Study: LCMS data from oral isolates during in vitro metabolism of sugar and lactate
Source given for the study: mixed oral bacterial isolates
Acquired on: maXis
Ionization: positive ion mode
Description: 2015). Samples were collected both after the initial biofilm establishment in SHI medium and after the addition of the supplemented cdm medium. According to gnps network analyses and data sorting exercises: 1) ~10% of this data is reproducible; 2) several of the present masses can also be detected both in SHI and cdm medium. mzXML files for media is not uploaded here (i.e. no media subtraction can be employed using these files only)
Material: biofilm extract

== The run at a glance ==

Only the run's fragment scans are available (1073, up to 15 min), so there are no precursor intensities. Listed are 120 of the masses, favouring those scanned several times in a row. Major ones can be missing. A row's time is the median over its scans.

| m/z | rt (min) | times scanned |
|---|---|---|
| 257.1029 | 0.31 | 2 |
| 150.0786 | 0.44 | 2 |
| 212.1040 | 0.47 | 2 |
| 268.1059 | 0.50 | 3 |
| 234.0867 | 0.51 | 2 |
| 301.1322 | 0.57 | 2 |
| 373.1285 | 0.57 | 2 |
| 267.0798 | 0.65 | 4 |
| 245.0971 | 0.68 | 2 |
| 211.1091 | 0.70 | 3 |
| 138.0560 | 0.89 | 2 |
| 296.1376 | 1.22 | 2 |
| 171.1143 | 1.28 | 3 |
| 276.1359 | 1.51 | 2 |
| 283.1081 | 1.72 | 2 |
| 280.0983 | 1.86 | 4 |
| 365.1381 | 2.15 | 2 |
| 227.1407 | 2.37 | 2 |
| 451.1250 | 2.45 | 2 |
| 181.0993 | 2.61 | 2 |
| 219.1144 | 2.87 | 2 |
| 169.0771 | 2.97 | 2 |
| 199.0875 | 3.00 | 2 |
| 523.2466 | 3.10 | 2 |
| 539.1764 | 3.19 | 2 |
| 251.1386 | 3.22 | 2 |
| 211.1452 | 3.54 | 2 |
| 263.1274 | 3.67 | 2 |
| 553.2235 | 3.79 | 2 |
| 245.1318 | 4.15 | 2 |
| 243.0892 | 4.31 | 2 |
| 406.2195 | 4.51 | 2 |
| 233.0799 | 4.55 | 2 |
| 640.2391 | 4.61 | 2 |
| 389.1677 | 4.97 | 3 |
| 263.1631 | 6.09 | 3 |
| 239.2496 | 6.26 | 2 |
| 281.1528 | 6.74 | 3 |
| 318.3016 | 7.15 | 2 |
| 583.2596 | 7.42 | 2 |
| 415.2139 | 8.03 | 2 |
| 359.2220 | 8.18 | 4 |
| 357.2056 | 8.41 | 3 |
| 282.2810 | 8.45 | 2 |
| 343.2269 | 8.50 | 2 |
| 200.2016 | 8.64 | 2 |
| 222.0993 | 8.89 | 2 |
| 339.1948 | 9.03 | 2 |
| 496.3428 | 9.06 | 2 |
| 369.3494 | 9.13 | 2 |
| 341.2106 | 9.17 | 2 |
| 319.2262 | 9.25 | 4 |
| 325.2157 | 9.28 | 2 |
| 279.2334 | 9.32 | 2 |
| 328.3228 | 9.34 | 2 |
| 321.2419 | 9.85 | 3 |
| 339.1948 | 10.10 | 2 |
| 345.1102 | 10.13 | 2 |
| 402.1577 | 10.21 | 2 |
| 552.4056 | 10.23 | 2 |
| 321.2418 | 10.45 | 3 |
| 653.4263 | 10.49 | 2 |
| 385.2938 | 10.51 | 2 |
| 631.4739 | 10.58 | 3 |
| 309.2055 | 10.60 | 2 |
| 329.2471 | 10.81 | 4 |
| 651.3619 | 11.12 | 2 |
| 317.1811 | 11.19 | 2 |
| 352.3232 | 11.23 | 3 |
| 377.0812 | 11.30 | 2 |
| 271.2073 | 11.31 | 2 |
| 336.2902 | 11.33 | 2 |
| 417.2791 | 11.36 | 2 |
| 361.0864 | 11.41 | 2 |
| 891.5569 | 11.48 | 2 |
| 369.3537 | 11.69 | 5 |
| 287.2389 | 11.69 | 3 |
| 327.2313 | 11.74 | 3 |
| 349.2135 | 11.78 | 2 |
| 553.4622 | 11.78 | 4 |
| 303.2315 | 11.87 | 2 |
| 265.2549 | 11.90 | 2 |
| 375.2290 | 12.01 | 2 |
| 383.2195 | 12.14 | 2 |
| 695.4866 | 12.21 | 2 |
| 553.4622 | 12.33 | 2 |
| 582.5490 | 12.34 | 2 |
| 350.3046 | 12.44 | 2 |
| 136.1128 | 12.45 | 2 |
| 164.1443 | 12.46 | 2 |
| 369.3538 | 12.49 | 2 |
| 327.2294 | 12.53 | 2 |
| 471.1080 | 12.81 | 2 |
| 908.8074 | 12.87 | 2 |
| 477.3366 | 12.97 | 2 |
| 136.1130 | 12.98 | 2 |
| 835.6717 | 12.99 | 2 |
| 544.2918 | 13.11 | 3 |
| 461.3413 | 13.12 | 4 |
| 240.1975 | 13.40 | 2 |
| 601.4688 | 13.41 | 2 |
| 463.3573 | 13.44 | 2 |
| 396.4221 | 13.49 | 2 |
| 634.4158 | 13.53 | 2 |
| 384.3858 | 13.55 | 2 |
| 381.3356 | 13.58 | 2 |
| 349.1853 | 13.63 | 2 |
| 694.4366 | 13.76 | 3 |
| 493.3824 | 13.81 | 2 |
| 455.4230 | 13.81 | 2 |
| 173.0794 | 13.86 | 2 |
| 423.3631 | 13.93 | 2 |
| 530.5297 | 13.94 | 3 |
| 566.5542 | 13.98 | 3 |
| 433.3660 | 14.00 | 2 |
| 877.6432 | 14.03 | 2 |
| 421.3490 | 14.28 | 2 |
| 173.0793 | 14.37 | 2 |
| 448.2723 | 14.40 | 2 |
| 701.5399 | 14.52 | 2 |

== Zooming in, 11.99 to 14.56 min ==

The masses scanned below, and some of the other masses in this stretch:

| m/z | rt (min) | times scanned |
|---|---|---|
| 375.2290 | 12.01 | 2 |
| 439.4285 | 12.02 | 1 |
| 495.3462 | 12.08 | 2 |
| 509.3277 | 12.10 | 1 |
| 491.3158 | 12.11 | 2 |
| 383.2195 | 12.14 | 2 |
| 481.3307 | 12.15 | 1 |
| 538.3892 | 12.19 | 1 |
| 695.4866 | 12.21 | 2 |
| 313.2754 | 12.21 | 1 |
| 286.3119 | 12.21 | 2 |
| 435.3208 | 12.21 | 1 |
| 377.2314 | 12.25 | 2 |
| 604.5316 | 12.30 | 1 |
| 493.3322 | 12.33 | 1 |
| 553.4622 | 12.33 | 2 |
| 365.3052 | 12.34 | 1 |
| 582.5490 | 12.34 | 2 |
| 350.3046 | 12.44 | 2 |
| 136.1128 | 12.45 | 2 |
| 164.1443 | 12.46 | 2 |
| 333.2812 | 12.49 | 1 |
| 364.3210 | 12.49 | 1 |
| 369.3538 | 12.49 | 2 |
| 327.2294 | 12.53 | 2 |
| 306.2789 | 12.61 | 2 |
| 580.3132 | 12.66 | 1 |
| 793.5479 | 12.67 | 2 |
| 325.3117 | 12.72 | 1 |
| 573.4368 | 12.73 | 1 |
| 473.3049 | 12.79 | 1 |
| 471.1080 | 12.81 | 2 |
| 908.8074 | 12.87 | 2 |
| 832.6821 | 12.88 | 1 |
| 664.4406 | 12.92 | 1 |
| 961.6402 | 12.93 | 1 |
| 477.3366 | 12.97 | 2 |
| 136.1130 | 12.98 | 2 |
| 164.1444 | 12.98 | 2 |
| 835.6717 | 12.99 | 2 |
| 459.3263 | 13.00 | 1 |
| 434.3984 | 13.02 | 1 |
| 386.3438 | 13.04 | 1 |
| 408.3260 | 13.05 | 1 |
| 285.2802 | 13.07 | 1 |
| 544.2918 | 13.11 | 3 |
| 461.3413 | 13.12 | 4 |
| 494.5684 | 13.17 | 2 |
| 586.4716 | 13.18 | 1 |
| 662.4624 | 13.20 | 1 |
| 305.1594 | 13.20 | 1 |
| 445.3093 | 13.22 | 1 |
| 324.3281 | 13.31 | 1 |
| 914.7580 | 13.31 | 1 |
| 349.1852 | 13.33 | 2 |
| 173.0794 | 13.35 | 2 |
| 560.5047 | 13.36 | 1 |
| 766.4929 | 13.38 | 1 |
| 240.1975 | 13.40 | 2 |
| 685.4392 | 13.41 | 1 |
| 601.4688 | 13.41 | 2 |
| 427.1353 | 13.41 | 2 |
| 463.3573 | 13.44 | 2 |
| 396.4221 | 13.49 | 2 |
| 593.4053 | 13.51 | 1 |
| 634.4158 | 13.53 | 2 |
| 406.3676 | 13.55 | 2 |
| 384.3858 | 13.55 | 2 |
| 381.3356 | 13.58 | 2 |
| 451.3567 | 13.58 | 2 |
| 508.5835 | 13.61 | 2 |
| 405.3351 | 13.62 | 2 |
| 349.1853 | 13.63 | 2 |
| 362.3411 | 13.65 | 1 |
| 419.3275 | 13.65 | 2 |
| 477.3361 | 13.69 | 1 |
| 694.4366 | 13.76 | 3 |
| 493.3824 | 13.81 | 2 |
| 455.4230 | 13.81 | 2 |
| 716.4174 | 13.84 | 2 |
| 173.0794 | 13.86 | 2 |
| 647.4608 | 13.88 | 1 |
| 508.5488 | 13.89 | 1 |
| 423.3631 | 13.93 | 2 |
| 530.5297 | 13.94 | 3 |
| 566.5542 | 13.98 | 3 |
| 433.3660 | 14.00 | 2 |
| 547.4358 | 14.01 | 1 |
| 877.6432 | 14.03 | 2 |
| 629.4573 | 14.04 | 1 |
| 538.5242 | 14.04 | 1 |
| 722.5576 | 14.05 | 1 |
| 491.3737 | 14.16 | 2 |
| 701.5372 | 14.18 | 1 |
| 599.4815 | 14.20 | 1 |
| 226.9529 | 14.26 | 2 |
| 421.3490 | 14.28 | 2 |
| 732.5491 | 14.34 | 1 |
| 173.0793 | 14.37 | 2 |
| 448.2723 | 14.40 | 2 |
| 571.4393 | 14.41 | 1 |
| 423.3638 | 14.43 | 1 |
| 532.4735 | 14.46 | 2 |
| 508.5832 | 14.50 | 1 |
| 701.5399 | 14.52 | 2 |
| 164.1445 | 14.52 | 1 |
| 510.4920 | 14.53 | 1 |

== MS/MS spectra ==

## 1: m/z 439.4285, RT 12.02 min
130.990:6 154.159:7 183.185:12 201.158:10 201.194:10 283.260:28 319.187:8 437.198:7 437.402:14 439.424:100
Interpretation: By mass alone: 154.159 C10H20N+. No confident formula. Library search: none.

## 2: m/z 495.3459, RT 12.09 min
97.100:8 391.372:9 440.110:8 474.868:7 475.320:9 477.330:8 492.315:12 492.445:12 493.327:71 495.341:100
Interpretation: Neutral losses: H2O to 477.330. By mass alone: 97.100 C7H13+. Ranked ion formulas (unconfirmed): C27H47N2O6+ 0.08. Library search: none.

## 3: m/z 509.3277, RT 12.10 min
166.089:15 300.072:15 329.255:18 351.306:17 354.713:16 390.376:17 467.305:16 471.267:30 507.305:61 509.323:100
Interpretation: No confident formula. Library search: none.

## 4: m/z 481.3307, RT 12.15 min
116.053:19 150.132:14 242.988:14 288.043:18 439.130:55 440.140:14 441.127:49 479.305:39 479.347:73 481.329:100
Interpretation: No confident formula. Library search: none.

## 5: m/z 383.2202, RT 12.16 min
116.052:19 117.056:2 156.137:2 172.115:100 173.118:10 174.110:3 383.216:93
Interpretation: Ranked ion formulas (unconfirmed): C20H35N2OS2+ 0.14. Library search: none.

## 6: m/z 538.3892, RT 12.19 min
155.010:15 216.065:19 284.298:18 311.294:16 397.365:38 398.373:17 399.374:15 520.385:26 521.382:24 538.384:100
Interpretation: lysophosphatidylethanolamine; LPE 22:0; C27H56NO7P; [M+H]+.
Peak assignments: 538.384 C27H57NO7P+ precursor | 397.365 C25H49O3+ | 311.294 C20H39O2+ | 155.010 C3H8O5P+

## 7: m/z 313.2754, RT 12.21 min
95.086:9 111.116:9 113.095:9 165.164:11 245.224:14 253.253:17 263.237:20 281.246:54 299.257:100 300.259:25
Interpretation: Likely formula C19H36O3 ([M+H]+, ion C19H37O3+). Confidence 0.90. Class: Fatty Acyls.
Chance of each structure for C19H36O3 [M+H]+: Methyl 10-oxooctadecanoate, CCCCCCCCC(=O)CCCCCCCCC(=O)OC 0.44 | not listed 0.56
Peak assignments: 299.257 C18H35O3+ | 281.246 C18H33O2+ | 263.237 C18H31O+ | 253.253 C17H33O+ | 245.224 C18H29+ | 165.164 C12H21+ | 113.095 C7H13O+ | 111.116 C8H15+ | 95.086 C7H11+

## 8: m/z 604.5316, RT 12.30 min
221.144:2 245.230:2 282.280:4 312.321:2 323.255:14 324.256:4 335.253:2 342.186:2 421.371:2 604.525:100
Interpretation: A weak lead: Cer 36:1;O3, C36H71NO4, [M+Na]+. Another ion of the same compound would help confirm this. Confidence 0.60.
Peak assignments: 604.525 C36H71NNaO4+ precursor | 421.371 C27H49O3+ | 335.253 C19H36NaO3+ | 282.280 C18H36NO+

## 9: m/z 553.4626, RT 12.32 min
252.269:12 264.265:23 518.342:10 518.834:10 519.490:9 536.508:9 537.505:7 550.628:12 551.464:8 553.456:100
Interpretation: No confident formula. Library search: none.

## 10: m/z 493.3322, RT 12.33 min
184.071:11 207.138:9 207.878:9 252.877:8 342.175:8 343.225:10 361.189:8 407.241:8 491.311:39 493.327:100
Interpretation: No confident formula. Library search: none.

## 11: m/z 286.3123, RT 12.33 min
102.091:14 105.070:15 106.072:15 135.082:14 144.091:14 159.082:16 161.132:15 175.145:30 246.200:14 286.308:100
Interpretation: Ion formula probably C18H40NO+. A better scan would help confirm this. Some main peaks are unassigned, so the spectrum may be mixed.

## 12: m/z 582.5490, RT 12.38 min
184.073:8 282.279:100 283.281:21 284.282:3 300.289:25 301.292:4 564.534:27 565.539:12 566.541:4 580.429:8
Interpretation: Elutes with scan 8, and together they fit one molecule, C36H71NO4, as [M+Na]+ there and [M+H]+ here. The ion is then C36H72NO4+.
Peak assignments: 564.534 C36H70NO3+ | 300.289 C18H38NO2+ | 282.279 C18H36NO+

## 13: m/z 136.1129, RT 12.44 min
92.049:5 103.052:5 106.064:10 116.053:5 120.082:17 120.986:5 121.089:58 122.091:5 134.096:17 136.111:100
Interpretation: Composition C9H14N+; not identified further. Confidence 1.00.
Peak assignments: 136.111 C9H14N+ precursor | 120.082 C8H10N+ | 106.064 C7H8N+ | 92.049 C6H6N+

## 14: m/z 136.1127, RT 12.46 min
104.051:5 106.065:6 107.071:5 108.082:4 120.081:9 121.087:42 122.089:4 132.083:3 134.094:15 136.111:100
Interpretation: Composition C9H14N+; not identified further. A better scan would help confirm this. Confidence 0.90.
Peak assignments: 136.111 C9H14N+ precursor | 120.081 C8H10N+ | 108.082 C7H10N+ | 106.065 C7H8N+

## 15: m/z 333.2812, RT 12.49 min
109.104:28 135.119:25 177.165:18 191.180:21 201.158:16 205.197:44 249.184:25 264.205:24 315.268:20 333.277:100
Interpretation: Ion formula probably C22H37O2+. Some main peaks are unassigned, so the spectrum may be mixed.

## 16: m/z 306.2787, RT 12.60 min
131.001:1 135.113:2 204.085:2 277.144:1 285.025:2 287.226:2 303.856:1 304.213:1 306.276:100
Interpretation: Ion formula probably C18H37NNaO+. Another ion of the same compound would help confirm this.

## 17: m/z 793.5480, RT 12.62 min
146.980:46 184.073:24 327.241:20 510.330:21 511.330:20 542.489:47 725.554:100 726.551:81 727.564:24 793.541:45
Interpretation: No confident formula. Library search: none.

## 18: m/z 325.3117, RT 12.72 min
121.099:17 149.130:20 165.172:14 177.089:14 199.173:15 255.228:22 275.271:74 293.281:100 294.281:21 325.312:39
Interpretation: Likely formula C21H40O2 ([M+H]+, ion C21H41O2+). Confidence 0.75.
Peak assignments: 325.312 C21H41O2+ precursor | 293.281 C20H37O+ | 275.271 C20H35+ | 149.130 C11H17+

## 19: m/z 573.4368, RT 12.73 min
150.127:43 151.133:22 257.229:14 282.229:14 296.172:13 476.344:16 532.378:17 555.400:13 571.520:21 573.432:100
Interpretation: No confident formula. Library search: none.

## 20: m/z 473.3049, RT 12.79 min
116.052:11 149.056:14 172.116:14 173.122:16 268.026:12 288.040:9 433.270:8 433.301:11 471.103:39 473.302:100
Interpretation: No confident formula. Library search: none.

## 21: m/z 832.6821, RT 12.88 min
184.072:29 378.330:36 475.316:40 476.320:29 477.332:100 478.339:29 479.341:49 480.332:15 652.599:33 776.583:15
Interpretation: A weak lead: PC 39:0, C47H94NO8P, [M+H]+. Confidence 0.58.
Peak assignments: 477.332 C25H50O6P+ | 475.316 C25H48O6P+ | 184.072 C5H15NO4P+

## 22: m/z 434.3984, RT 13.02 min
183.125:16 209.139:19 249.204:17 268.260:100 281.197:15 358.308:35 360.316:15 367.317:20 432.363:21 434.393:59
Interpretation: Ranked ion formulas (unconfirmed): C28H52NO2+ 0.14. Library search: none.

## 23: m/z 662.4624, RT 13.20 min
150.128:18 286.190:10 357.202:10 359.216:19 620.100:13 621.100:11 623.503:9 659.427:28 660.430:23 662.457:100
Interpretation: By mass alone: 150.128 C10H16N+. No confident formula. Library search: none.

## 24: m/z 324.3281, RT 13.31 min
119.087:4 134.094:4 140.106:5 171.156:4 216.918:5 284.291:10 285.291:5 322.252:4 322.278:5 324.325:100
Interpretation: Ion formula probably C21H42NO+. A better scan would help confirm this.

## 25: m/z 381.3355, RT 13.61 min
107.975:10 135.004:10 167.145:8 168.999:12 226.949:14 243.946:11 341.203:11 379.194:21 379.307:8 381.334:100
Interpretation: By mass alone: 167.145 C11H19O+. No confident formula. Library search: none.

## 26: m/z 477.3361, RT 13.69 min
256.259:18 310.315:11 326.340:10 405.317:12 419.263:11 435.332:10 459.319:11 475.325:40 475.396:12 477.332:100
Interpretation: Neutral losses: H2O to 459.319. No confident formula. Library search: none.

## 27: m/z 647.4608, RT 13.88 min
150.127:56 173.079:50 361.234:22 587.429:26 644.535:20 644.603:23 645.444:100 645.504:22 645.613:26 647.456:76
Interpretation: Ranked ion formulas (unconfirmed): C37H63N2O7+ 0.10. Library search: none.

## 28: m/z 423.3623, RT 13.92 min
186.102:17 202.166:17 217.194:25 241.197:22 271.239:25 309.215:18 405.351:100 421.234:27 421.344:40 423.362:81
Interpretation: Ion formula probably C30H47O+. Confidence 0.60.
Peak assignments: 423.362 C30H47O+ precursor | 405.351 C30H45+ | 271.239 C20H31+ | 241.197 C18H25+ | 217.194 C16H25+

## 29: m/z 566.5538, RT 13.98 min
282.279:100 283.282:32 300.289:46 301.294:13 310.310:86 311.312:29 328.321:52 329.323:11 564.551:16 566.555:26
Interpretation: Likely formula C36H71NO3 ([M+H]+, ion C36H72NO3+). Confidence 0.91.
Chance of each structure for C36H71NO3 [M+H]+: N-hexadecanoyl-N-(2-hydroxyethyl)octadecanamide, CCCCCCCCCCCCCCCCCC(=O)N(CCO)C(=O)CCCCCCCCCCCCCCC 0.06 | CCCCCCCCCCCCCCCCCC(=O)NCCOC(=O)CCCCCCCCCCCCCCC (in silico) 0.03 | CCCCCCCCCCCCCCCCCC(=O)OCCNC(=O)CCCCCCCCCCCCCCC (in silico) 0.03 | not listed 0.88
Peak assignments: 566.555 C36H72NO3+ precursor | 328.321 C20H42NO2+ | 310.310 C20H40NO+ | 300.289 C18H38NO2+ | 282.279 C18H36NO+

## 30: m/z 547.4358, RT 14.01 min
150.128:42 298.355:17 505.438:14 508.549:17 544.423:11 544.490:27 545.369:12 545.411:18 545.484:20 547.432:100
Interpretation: No confident formula. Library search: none.

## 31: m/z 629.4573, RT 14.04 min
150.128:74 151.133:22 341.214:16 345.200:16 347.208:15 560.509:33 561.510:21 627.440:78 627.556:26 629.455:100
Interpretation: No confident formula. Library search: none.

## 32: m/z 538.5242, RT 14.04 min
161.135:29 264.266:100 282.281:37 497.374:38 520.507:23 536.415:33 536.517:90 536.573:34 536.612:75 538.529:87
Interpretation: Lipid: Cer 18:1;O2/16:0 (C34H67NO3, [M+H]+).
Peak assignments: 520.507 C34H66NO2+ | 282.281 C18H36NO+ | 264.266 C18H34N+

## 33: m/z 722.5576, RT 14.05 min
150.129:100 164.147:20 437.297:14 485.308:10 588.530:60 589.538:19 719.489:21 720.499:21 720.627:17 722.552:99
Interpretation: By mass alone: 150.129 C10H16N+. Ranked ion formulas (unconfirmed): C42H76NO8+ 0.24. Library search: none.

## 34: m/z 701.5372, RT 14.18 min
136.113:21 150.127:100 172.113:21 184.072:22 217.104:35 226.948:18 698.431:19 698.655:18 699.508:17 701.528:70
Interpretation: By mass alone: 136.113 C9H14N+. No confident formula. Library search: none.

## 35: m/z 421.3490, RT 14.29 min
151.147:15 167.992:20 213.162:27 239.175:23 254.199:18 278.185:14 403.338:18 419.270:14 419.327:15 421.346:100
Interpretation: Ion formula probably C30H45O+. A better scan would help confirm this. Some main peaks are unassigned, so the spectrum may be mixed.

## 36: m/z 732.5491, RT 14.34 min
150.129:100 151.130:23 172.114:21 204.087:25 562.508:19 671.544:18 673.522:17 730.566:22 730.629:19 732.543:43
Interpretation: By mass alone: 150.129 C10H16N+. No confident formula. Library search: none.

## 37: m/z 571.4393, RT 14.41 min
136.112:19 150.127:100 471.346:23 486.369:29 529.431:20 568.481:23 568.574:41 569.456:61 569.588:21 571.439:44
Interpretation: No confident formula. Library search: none.

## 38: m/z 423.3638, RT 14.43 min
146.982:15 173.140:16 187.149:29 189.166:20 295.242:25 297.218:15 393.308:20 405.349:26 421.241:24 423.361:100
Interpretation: Ion formula probably C30H47O+. Some main peaks are unassigned, so the spectrum may be mixed.

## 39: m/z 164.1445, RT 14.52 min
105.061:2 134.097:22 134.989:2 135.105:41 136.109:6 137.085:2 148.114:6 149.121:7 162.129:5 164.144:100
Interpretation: Likely formula C11H17N ([M+H]+, ion C11H18N+). Confidence 0.97. Class: Pyridines and derivatives.
Peak assignments: 164.144 C11H18N+ precursor | 134.097 C9H12N+

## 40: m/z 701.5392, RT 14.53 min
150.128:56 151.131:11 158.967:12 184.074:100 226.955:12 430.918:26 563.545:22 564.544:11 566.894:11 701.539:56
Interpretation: By mass alone: 150.128 C10H16N+. No confident formula. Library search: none.

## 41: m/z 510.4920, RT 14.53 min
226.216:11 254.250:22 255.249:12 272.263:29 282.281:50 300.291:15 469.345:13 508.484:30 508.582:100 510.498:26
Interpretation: Ion formula probably C32H64NO3+. A better scan would help confirm this. Some main peaks are unassigned, so the spectrum may be mixed.

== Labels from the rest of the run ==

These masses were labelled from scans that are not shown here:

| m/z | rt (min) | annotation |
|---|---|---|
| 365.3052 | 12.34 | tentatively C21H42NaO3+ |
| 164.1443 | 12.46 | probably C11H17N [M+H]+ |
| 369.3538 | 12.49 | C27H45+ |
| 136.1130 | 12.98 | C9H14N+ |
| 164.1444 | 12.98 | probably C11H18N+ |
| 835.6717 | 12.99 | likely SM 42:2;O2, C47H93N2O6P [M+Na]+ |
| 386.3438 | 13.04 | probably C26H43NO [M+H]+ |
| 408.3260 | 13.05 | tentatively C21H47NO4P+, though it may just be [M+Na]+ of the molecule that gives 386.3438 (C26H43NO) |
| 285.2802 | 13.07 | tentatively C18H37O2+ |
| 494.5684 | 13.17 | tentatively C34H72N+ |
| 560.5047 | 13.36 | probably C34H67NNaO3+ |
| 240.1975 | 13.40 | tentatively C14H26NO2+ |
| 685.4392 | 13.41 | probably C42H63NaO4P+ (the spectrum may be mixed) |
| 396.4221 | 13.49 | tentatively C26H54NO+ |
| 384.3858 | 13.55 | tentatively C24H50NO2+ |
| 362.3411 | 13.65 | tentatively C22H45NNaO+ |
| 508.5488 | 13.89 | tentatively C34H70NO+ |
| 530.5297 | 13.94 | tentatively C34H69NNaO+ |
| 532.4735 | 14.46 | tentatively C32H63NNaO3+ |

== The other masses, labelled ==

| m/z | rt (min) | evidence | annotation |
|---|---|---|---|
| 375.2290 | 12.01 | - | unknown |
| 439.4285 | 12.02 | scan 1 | unknown |
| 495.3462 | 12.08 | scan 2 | unknown |
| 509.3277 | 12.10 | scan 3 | unknown |
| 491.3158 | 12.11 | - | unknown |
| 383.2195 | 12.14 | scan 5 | unknown |
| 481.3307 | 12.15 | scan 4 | unknown |
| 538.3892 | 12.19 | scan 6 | LPE 22:0, C27H56NO7P [M+H]+ |
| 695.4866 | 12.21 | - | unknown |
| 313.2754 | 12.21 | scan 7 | probably C19H36O3 [M+H]+ |
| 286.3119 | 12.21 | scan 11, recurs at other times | tentatively C18H40NO+ (the spectrum may be mixed) (perhaps background, or a peak's tail) |
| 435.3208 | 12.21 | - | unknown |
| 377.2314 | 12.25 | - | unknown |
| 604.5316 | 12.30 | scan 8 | tentatively Cer 36:1;O3, C36H71NO4 [M+Na]+ |
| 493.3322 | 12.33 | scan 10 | unknown |
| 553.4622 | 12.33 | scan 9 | unknown |
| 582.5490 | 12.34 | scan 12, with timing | probably [M+H]+ of the molecule that gives 604.5316 (tentatively Cer 36:1;O3) |
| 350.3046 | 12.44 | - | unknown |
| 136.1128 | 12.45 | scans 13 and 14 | C9H14N+ |
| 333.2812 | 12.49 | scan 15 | tentatively C22H37O2+ (the spectrum may be mixed) |
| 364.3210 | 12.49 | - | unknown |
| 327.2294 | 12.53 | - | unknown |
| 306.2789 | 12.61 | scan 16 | tentatively C18H37NNaO+ |
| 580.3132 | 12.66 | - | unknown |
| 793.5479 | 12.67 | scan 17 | unknown |
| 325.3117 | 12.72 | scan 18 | probably C21H40O2 [M+H]+ |
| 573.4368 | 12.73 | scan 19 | unknown |
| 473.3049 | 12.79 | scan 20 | unknown |
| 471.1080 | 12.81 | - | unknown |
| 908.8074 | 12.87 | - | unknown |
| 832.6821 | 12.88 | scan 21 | tentatively PC 39:0, C47H94NO8P [M+H]+ |
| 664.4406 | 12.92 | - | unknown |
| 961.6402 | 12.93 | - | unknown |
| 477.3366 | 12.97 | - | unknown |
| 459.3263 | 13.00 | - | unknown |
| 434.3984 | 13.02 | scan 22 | unknown |
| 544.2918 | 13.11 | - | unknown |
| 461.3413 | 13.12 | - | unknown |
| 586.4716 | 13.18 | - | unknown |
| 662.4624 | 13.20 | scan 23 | unknown |
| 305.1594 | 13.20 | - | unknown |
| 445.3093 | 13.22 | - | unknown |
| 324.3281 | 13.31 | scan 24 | tentatively C21H42NO+ |
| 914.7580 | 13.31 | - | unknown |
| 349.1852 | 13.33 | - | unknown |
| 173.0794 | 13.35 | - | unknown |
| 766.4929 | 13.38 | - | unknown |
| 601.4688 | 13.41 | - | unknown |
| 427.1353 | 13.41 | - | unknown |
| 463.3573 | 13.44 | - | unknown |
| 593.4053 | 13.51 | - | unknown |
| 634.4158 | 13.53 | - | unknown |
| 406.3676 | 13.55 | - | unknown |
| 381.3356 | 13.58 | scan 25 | unknown |
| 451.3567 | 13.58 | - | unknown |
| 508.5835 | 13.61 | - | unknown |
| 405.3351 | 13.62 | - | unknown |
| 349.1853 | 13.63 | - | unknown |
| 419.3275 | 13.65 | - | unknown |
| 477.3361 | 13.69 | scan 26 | unknown |
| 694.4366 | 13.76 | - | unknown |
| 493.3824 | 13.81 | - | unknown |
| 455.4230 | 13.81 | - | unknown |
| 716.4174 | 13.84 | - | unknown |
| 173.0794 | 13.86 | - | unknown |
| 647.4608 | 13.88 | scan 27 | unknown |
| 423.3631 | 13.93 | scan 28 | tentatively C30H47O+ |
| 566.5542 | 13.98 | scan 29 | probably C36H71NO3 [M+H]+ |
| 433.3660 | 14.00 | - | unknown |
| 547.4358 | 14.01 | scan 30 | unknown |
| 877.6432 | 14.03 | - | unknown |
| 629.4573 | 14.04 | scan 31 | unknown |
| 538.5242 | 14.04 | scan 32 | Cer 18:1;O2/16:0, C34H67NO3 [M+H]+ |
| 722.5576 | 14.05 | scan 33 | unknown |
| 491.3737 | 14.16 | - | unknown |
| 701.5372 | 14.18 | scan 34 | unknown |
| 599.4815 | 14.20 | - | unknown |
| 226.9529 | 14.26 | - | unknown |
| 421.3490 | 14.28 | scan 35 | tentatively C30H45O+ (the spectrum may be mixed) |
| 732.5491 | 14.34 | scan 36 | unknown |
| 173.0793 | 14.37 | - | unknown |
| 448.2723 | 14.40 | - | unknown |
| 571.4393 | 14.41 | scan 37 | unknown |
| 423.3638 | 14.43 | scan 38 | tentatively C30H47O+ (the spectrum may be mixed) |
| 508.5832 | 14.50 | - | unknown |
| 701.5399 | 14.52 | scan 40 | unknown |
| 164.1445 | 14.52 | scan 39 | probably C11H17N [M+H]+ |
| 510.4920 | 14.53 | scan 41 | tentatively C32H64NO3+ (the spectrum may be mixed) |

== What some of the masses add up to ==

- At 12.30 min, 2 masses probably come from one molecule, tentatively Cer 36:1;O3 (C36H71NO4): 604.5316 [M+Na]+ and 582.5490 [M+H]+.